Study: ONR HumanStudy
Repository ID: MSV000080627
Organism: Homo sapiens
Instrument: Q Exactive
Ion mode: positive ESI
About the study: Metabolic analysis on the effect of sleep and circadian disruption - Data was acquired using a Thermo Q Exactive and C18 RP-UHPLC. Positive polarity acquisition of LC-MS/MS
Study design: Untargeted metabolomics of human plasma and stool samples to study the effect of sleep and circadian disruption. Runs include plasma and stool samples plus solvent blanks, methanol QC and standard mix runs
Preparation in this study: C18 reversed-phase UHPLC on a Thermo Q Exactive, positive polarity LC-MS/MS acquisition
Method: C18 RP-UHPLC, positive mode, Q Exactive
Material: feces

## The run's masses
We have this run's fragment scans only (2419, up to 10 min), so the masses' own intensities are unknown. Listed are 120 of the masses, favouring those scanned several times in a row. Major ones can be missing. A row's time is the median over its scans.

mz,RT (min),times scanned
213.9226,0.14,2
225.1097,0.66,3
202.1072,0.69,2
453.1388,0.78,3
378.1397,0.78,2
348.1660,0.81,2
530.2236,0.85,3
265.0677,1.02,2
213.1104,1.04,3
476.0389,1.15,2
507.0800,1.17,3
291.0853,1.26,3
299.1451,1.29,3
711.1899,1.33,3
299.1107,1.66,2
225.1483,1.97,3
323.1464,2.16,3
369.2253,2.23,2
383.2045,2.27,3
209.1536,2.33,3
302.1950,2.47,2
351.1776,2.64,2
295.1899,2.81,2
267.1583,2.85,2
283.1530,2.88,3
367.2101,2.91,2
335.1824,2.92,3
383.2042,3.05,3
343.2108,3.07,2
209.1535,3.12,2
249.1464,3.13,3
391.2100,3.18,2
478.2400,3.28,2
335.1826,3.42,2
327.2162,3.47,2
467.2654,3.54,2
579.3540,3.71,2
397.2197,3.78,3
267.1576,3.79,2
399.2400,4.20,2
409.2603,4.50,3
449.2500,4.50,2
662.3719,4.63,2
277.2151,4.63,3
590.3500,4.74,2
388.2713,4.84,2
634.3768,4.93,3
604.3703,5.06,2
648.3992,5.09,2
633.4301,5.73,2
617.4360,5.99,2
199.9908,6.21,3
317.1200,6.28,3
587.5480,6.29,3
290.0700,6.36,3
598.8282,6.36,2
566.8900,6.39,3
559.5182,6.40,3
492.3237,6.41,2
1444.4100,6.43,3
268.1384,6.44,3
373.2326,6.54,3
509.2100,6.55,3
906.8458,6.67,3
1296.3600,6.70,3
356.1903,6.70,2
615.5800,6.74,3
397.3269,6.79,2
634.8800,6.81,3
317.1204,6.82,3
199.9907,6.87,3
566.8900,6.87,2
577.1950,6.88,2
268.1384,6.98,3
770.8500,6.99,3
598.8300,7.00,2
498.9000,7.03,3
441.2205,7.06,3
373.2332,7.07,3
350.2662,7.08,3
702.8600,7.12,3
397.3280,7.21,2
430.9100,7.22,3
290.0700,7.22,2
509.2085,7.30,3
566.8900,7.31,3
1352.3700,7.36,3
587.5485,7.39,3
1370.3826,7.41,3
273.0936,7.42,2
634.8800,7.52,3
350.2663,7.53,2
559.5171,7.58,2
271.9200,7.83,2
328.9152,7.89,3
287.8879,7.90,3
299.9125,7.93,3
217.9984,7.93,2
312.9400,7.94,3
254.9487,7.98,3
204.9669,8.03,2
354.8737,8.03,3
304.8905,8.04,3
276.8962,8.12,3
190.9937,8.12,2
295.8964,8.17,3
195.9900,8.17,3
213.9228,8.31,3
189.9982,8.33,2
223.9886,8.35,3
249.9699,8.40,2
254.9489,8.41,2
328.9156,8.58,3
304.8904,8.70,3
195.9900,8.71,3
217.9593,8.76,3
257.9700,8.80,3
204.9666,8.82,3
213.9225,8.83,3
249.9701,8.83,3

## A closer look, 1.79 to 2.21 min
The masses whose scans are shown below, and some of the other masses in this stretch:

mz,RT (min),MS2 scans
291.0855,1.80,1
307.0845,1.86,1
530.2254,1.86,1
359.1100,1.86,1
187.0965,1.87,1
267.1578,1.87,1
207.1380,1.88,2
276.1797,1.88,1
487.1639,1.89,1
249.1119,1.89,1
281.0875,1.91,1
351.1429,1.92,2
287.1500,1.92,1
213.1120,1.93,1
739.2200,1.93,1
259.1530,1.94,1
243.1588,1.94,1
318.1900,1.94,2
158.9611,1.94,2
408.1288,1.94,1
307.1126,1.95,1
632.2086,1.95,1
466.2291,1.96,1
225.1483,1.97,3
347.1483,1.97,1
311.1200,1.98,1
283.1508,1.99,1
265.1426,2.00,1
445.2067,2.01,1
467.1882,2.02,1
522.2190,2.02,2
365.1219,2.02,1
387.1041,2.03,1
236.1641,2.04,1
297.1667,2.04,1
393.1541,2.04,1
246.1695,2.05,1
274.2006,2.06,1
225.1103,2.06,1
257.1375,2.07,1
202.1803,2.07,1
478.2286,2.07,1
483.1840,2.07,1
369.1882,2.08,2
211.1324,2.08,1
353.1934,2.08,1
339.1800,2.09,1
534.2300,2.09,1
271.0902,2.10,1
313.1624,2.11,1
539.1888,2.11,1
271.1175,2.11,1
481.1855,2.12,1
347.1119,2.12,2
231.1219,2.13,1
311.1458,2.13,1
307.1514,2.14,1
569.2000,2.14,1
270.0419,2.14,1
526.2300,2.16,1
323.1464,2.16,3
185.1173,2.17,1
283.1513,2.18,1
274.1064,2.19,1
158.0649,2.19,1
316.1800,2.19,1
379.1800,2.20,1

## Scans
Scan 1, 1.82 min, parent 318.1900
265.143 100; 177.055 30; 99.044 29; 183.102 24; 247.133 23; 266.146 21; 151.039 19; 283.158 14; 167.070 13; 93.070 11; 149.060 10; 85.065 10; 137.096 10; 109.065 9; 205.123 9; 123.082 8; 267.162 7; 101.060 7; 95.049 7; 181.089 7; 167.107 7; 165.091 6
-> Probably not a sample metabolite as such: calcium adduct ion, CaC15H34O2S+. (p = 0.53)

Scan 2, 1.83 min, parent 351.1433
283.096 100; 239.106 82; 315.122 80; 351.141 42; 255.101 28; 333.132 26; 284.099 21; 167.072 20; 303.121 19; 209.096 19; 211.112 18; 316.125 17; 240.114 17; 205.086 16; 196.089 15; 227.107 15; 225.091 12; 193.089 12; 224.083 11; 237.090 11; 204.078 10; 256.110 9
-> Precursor loses H2O to 333.132, 2 H2O to 315.122, C6H10O4 to 205.086.

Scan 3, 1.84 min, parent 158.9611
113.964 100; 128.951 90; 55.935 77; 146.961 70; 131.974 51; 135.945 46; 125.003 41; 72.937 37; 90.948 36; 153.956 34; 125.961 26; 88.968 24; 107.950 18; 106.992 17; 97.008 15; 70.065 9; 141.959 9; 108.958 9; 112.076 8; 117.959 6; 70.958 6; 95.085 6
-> Reads as inorganic or metal-containing ion. (p = 0.80)

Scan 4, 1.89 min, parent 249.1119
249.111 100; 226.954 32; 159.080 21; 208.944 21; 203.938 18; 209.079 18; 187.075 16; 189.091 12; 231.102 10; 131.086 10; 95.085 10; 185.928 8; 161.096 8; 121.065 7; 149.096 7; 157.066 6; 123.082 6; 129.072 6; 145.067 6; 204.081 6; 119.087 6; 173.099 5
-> Composition C14H17O4+; not identified further.

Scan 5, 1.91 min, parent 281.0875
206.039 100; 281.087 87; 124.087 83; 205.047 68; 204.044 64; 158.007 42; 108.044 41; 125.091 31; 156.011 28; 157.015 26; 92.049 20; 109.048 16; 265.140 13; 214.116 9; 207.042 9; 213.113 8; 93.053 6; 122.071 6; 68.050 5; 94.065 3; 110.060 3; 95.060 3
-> Low-mass fragments fit 92.049 C6H6N+, 68.050 C4H6N+.

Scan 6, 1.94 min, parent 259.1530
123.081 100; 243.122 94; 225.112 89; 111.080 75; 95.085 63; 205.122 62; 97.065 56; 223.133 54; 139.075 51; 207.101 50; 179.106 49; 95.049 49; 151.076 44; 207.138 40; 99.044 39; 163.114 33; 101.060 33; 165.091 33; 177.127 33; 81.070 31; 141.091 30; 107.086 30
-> Ion C13H23O5+, likely [M+H]+ of C13H22O5; structure open. (p = 0.79).
Peaks:
- 81.070 C6H9+
- 95.049 C6H7O+
- 95.085 C7H11+
- 97.065 C6H9O+
- 99.044 C5H7O2+
- 101.060 C5H9O2+
- 107.086 C8H11+
- 111.080 C7H11O+
- 139.075 C8H11O2+
- 141.091 C8H13O2+
- 165.091 C10H13O2+
- 177.127 C12H17O+
- 179.106 C11H15O2+
- 205.122 C13H17O2+ (loss of 3 H2O)
- 207.101 C12H15O3+
- 223.133 C13H19O3+ (loss of 2 H2O)
- 225.112 C12H17O4+
- 243.122 C12H19O5+ (loss of CH4)

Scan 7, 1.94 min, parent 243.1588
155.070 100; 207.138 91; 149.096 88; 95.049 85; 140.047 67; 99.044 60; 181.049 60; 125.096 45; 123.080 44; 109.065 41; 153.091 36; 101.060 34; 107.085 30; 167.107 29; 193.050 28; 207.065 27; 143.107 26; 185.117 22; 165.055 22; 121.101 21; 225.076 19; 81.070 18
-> Ion C13H23O4+, likely [M+H]+ of C13H22O4; structure open. (p = 0.78).
Peaks:
- 81.070 C6H9+
- 95.049 C6H7O+
- 99.044 C5H7O2+
- 101.060 C5H9O2+
- 107.085 C8H11+
- 109.065 C7H9O+
- 140.047 C7H8O3+•
- 143.107 C8H15O2+
- 149.096 C10H13O+
- 153.091 C9H13O2+ (loss of C4H10O2)
- 155.070 C8H11O3+ (loss of C5H12O)
- 167.107 C10H15O2+ (loss of C3H8O2)
- 185.117 C10H17O3+ (loss of C3H6O)
- 207.138 C13H19O2+ (loss of 2 H2O)

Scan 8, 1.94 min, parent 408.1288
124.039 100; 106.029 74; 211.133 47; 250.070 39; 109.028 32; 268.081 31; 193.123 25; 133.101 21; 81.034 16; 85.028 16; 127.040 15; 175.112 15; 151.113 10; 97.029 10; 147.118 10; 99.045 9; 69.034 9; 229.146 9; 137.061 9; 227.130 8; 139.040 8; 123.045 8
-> Ion C19H22NO9+, likely [M+H]+ of C19H21NO9; structure open. (p = 0.80). Class: Organooxygen compounds.
Peaks:
- 69.034 C4H5O+
- 81.034 C5H5O+
- 85.028 C4H5O2+
- 97.029 C5H5O2+
- 99.045 C5H7O2+
- 106.029 C6H4NO+
- 109.028 C6H5O2+
- 124.039 C6H6NO2+
- 127.040 C9H5N+•
- 133.101 C10H13+
- 175.112 C12H15O+
- 193.123 C12H17O2+
- 250.070 C12H12NO5+
- 268.081 C12H14NO6+

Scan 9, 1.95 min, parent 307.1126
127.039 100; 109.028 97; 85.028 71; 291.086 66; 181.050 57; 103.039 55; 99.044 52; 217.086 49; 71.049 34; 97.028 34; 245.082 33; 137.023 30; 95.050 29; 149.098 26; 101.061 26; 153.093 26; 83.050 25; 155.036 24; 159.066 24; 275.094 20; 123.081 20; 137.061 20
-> Low-mass fragments fit 103.039 C4H7O3+, 101.061 C5H9O2+, 95.050 C6H7O+, 85.028 C4H5O2+, 83.050 C5H7O+.

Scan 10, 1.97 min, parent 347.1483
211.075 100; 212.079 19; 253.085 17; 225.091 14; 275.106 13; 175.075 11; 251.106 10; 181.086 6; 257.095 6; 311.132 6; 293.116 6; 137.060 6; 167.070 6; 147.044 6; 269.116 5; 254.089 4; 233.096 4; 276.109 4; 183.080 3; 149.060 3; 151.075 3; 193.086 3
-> Tentatively Oc1ccc2cc1-c1cc(ccc1O)CC(O)C(O)CC(O)C(O)C2 or a related isomer (C19H22O6, [M+H]+). (p = 0.50).
Peaks:
- 137.060 C8H9O2+
- 147.044 C9H7O2+
- 167.070 C9H11O3+
- 175.075 C11H11O2+
- 181.086 C10H13O3+
- 211.075 C14H11O2+
- 225.091 C15H13O2+
- 251.106 C17H15O2+
- 253.085 C16H13O3+
- 257.095 C19H13O+
- 269.116 C17H17O3+ (loss of C2H6O3)
- 275.106 C19H15O2+
- 293.116 C19H17O3+ (loss of 3 H2O)
Ranked candidates for C19H22O6 [M+H]+:
- Oc1ccc2cc1-c1cc(ccc1O)CC(O)C(O)CC(O)C(O)C2: 35%
- Oc1ccc2cc1-c1cc(ccc1O)CC(O)C(O)C(O)CC(O)C2: 11%
- other: 54%

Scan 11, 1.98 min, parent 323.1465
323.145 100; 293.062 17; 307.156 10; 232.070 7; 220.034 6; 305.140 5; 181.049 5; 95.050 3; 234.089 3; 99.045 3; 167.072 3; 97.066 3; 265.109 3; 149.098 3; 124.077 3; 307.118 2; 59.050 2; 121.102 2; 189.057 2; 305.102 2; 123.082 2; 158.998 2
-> Best ion formula, uncertain: C15H24NaO6+. A better scan would help confirm this.

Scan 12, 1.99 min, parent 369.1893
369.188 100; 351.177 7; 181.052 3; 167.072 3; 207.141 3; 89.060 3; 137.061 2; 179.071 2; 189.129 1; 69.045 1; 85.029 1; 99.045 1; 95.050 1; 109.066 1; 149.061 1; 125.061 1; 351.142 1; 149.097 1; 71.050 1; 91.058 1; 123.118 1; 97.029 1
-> Best ion formula, uncertain: C17H30NaO7+. This spectrum alone may not be enough to confirm it. (p = 0.61).
Peaks:
- 71.050 C4H7O+
- 85.029 C4H5O2+
- 89.060 C4H9O2+
- 95.050 C6H7O+
- 97.029 C5H5O2+
- 99.045 C5H7O2+
- 109.066 C7H9O+
- 125.061 C7H9O2+
- 137.061 C8H9O2+
- 149.061 C9H9O2+
- 149.097 C10H13O+
- 179.071 C10H11O3+
- 351.177 C17H28NaO6+ (loss of H2O)
- 369.188 C17H30NaO7+ (precursor)

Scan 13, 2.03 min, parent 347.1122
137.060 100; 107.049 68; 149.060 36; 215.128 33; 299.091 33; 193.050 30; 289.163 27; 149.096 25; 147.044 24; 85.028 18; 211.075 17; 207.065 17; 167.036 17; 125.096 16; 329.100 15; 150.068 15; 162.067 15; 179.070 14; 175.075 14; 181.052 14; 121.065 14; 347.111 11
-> Ion C18H19O7+, likely [M+H]+ of C18H18O7; structure open. (p = 0.84).
Peaks:
- 85.028 C4H5O2+
- 107.049 C7H7O+
- 121.065 C8H9O+
- 137.060 C8H9O2+
- 147.044 C9H7O2+
- 149.060 C9H9O2+
- 149.096 C10H13O+
- 150.068 C9H10O2+•
- 162.067 C10H10O2+•
- 175.075 C11H11O2+
- 179.070 C10H11O3+
- 193.050 C10H9O4+
- 207.065 C11H11O4+
- 211.075 C14H11O2+
- 299.091 C17H15O5+ (loss of CH4O2)
- 329.100 C18H17O6+ (loss of H2O)
- 347.111 C18H19O7+ (precursor)

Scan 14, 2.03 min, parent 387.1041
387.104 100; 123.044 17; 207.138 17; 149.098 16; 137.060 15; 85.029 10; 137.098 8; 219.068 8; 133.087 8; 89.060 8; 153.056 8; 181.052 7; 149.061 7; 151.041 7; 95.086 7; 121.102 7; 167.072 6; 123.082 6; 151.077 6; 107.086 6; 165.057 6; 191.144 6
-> Best ion formula, uncertain: C18H20NaO8+. This ion alone may not settle the call.

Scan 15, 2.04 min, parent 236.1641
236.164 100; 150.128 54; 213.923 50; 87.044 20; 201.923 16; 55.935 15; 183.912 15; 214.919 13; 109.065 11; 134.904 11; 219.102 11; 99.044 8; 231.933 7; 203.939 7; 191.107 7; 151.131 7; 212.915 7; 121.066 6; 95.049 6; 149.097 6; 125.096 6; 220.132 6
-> Composition C14H22NO2+; not identified further.

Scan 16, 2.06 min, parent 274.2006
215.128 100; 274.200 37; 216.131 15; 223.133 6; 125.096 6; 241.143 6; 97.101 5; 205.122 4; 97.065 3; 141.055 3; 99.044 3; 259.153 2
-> Ion C14H28NO4+, likely [M]+ of C14H28NO4; structure open. (p = 0.82).
Peaks:
- 97.101 C7H13+
- 215.128 C11H19O4+ (loss of C3H9N)
- 274.200 C14H28NO4+ (precursor)
Ranked candidates for C14H28NO4 [M]+:
- 2-(8-carboxyoctanoyloxy)ethyl-trimethylazanium, C[N+](C)(C)CCOC(=O)CCCCCCCC(=O)O (in silico): 11%
- other: 89%

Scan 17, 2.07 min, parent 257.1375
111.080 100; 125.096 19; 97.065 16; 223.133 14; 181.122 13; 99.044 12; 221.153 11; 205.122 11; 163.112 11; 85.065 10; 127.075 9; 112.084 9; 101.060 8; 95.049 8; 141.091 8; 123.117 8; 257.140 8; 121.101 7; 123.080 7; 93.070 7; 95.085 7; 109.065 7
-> Precursor loses C6H10O4 to 111.080. Formula candidates: C13H21O5+ 0.87. The first would be C13H20O5 as [M+H]+. Assuming C13H21O5+: fragments: 181.122 C11H17O2+, 163.112 C11H15O+, 141.091 C8H13O2+, 127.075 C7H11O2+, 123.117 C9H15+, 111.080 C7H11O+, 109.065 C7H9O+, 101.060 C5H9O2+, 99.044 C5H7O2+, 97.065 C6H9O+, 95.085 C7H11+, 95.049 C6H7O+, 93.070 C7H9+, 85.065 C5H9O+.

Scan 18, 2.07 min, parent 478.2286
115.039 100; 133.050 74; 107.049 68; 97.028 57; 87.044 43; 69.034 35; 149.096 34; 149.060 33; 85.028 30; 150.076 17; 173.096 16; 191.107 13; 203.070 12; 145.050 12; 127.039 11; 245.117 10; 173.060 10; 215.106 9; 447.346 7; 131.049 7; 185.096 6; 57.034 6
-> Level 2: C21H32O11 | [M+NH4]+ | CC(CCc1ccc(O)cc1)OC1OC(COC2OCC(O)(CO)C2O)C(O)C(O)C1O Regioisomers cannot be ruled out by MS2.
Peaks:
- 57.034 C3H5O+
- 69.034 C4H5O+
- 85.028 C4H5O2+
- 87.044 C4H7O2+
- 97.028 C5H5O2+
- 107.049 C7H7O+
- 115.039 C5H7O3+
- 127.039 C6H7O3+
- 131.049 C9H7O+
- 133.050 C5H9O4+
- 145.050 C6H9O4+
- 149.060 C9H9O2+
- 149.096 C10H13O+
- 150.076 C5H12NO4+
- 173.060 C11H9O2+
- 173.096 C12H13O+
- 185.096 C13H13O+
- 191.107 C12H15O2+
- 203.070 C12H11O3+
- 215.106 C14H15O2+
- 245.117 C15H17O3+

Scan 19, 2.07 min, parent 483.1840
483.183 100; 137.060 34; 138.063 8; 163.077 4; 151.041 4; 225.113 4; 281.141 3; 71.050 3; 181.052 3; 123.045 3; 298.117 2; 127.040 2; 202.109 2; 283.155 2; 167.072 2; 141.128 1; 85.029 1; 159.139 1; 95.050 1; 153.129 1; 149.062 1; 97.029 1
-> Comes out with scan 18, and the two masses fit one molecule, C21H32O11, as [M+NH4]+ there and [M+Na]+ here. Going by this scan only: Low-mass fragments fit 123.045 C7H7O2+, 71.050 C4H7O+.

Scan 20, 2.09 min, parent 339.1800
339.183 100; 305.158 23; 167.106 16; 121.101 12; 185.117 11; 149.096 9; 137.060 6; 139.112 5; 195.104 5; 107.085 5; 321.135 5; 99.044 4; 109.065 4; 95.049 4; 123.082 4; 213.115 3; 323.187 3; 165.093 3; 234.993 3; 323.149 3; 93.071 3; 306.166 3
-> Low-mass fragments fit 107.085 C8H11+, 93.071 C7H9+.

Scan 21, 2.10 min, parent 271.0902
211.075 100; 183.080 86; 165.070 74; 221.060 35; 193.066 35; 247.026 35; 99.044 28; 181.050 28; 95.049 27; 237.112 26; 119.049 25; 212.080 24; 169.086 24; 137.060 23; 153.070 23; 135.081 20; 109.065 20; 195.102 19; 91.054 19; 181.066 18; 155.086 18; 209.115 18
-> Low-mass fragments fit 155.086 C12H11+, 91.054 C7H7+. Commonly read as 91.054 (benzyl or tropylium), though other structures fit.

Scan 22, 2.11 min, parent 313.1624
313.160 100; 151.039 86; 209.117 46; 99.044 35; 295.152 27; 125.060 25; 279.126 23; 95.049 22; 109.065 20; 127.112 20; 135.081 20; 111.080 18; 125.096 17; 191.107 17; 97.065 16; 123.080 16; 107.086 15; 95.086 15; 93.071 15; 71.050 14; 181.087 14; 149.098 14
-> Best ion formula, uncertain: C14H26NaO6+. This spectrum alone may not be enough to confirm it. (p = 0.70).
Peaks:
- 71.050 C4H7O+
- 93.071 C7H9+
- 95.049 C6H7O+
- 95.086 C7H11+
- 97.065 C6H9O+
- 99.044 C5H7O2+
- 107.086 C8H11+
- 109.065 C7H9O+
- 111.080 C7H11O+
- 125.060 C7H9O2+
- 127.112 C8H15O+
- 135.081 C9H11O+
- 151.039 C8H7O3+
- 191.107 C12H15O2+
- 209.117 C12H17O3+
- 295.152 C14H24NaO5+ (loss of H2O)
- 313.160 C14H26NaO6+ (precursor)

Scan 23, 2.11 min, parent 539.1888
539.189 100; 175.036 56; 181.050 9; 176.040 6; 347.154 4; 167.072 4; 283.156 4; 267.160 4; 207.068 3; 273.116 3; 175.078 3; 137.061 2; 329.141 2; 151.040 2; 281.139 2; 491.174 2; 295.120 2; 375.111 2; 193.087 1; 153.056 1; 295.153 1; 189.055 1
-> Tentatively COc1cc(C(O)C(CO)Oc2ccc(C(O)C(CO)c3ccc(O)c(OC)c3)cc2OC)ccc1O or a related isomer (C27H32O10, [M+Na]+). This ion alone may not settle the call. (p = 0.52).
Peaks:
- 175.036 C8H8NaO3+
- 181.050 C9H9O4+
- 267.160 C15H23O4+
- 273.116 C9H21O9+
- 283.156 C15H23O5+
- 539.189 C27H32NaO10+ (precursor)

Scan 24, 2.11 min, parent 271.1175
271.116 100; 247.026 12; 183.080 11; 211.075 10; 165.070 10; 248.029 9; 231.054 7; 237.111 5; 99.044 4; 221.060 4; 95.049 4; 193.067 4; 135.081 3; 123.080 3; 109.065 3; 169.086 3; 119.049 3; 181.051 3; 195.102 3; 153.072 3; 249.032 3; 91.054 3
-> Precursor loses C6H10O5 to 109.065, C6H12O6 to 91.054. Low-mass fragments fit 91.054 C7H7+. Commonly read as 91.054 (benzyl or tropylium), though other structures fit.

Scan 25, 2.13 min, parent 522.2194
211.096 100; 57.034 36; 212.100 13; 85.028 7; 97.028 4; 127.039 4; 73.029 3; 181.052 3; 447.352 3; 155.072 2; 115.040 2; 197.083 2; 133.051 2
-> Best ion formula, uncertain: C22H36NO13+. (p = 0.53).
Peaks:
- 57.034 C3H5O+
- 85.028 C4H5O2+
- 97.028 C5H5O2+
- 211.096 C11H15O4+

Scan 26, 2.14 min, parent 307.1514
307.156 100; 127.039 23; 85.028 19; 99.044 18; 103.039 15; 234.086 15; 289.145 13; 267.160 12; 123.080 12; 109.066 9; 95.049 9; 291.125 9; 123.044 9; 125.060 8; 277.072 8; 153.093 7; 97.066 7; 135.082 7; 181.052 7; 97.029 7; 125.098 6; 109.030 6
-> Low-mass fragments fit 109.030 C6H5O2+, 103.039 C4H7O3+, 97.066 C6H9O+, 97.029 C5H5O2+, 85.028 C4H5O2+.

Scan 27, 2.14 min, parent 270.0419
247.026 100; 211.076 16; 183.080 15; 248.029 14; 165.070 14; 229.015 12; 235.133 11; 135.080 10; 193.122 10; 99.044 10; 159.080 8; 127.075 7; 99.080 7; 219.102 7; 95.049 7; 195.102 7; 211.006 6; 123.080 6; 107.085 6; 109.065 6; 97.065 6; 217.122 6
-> Low-mass fragments fit 107.085 C8H11+.

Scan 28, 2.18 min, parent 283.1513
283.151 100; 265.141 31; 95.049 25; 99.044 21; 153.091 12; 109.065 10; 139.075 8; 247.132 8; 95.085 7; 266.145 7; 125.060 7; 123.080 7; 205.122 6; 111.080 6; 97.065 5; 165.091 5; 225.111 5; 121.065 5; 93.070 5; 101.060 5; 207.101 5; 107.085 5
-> Precursor loses H2O to 265.141. Low-mass fragments fit 107.085 C8H11+, 95.085 C7H11+, 93.070 C7H9+. Formula candidates: C13H24NaO5+ 0.38.

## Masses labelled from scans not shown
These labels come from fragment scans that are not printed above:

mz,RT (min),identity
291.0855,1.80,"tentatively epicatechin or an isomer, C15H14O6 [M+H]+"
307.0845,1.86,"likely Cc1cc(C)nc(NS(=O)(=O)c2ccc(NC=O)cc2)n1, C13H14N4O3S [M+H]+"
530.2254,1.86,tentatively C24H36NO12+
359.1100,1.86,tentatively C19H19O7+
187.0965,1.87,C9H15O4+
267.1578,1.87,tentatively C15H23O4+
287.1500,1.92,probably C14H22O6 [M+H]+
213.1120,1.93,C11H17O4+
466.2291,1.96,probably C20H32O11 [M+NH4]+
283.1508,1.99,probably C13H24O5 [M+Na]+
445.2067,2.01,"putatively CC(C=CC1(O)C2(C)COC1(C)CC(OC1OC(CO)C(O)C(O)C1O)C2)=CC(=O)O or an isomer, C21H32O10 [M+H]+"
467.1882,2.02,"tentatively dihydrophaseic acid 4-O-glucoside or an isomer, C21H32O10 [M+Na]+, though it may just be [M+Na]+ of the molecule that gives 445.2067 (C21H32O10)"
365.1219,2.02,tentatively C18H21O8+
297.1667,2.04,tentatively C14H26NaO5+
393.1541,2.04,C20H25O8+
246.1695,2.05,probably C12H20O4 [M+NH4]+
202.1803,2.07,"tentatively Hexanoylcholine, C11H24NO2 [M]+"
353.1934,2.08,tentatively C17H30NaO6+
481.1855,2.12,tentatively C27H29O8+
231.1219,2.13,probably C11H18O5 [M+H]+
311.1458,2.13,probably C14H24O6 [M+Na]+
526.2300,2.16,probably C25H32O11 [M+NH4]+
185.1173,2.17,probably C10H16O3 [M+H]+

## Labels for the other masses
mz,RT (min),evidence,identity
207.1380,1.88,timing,probably [M+H-2H2O]+ of the molecule that gives 243.1588 (C13H22O4)
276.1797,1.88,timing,probably [M+NH4]+ of the molecule that gives 259.1530 (C13H22O5)
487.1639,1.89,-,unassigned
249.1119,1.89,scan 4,probably C14H17O4+
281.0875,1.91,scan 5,unassigned
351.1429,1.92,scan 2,unassigned
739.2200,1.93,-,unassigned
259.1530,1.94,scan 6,probably C13H22O5 [M+H]+
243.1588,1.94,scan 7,probably C13H22O4 [M+H]+
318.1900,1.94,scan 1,probably a calcium adduct ion
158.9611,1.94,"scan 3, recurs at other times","probably an inorganic or metal-containing ion (perhaps background, or a peak's tail)"
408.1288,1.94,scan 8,probably C19H21NO9 [M+H]+
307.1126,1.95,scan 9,unassigned
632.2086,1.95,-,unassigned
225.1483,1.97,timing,probably [M+H-H2O]+ of the molecule that gives 243.1588 (C13H22O4)
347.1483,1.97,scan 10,"tentatively Oc1ccc2cc1-c1cc(ccc1O)CC(O)C(O)CC(O)C(O)C2 or an isomer, C19H22O6 [M+H]+"
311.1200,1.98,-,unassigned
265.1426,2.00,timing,probably [M+Na]+ of the molecule that gives 243.1588 (C13H22O4)
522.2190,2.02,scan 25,tentatively C22H36NO13+
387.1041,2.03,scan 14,tentatively C18H20NaO8+
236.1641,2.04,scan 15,probably C14H22NO2+
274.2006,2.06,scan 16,probably C14H28NO4 [M]+
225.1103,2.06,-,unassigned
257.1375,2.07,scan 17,unassigned
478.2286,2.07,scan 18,"putatively CC(CCc1ccc(O)cc1)OC1OC(COC2OCC(O)(CO)C2O)C(O)C(O)C1O or an isomer, C21H32O11 [M+NH4]+"
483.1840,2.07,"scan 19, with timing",probably [M+Na]+ of the molecule that gives 478.2286 (C21H32O11)
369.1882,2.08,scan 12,tentatively C17H30NaO7+
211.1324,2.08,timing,probably [M+H-H2O]+ of the molecule that gives 246.1695 (C12H20O4)
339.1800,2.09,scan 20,unassigned
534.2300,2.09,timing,probably [M+NH4]+ of the molecule that gives 539.1888 (C27H32O10)
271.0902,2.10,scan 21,unassigned
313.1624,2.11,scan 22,tentatively C14H26NaO6+
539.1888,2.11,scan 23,"tentatively COc1cc(C(O)C(CO)Oc2ccc(C(O)C(CO)c3ccc(O)c(OC)c3)cc2OC)ccc1O or an isomer, C27H32O10 [M+Na]+"
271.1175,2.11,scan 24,unassigned
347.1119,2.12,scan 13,probably C18H18O7 [M+H]+
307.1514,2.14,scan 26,unassigned
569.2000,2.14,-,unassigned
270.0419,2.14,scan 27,unassigned
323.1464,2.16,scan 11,tentatively C15H24NaO6+
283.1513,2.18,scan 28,unassigned
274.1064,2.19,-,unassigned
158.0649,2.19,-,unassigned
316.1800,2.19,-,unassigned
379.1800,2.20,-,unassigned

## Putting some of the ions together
- At 1.94 min, 2 masses probably come from one molecule, C13H22O5: 259.1530 [M+H]+ and 276.1797 [M+NH4]+.
- At 1.94 min, 4 masses probably come from one molecule, C13H22O4: 243.1588 [M+H]+, 265.1426 [M+Na]+, 225.1483 [M+H-H2O]+ and 207.1380 [M+H-2H2O]+.
- At 2.05 min, 2 masses probably come from one molecule, C12H20O4: 246.1695 [M+NH4]+ and 211.1324 [M+H-H2O]+.
- At 2.07 min, 2 masses probably come from one molecule, putatively CC(CCc1ccc(O)cc1)OC1OC(COC2OCC(O)(CO)C2O)C(O)C(O)C1O or an isomer (C21H32O11): 478.2286 [M+NH4]+ and 483.1840 [M+Na]+.
- At 2.11 min, 2 masses probably come from one molecule, tentatively COc1cc(C(O)C(CO)Oc2ccc(C(O)C(CO)c3ccc(O)c(OC)c3)cc2OC)ccc1O or an isomer (C27H32O10): 539.1888 [M+Na]+ and 534.2300 [M+NH4]+.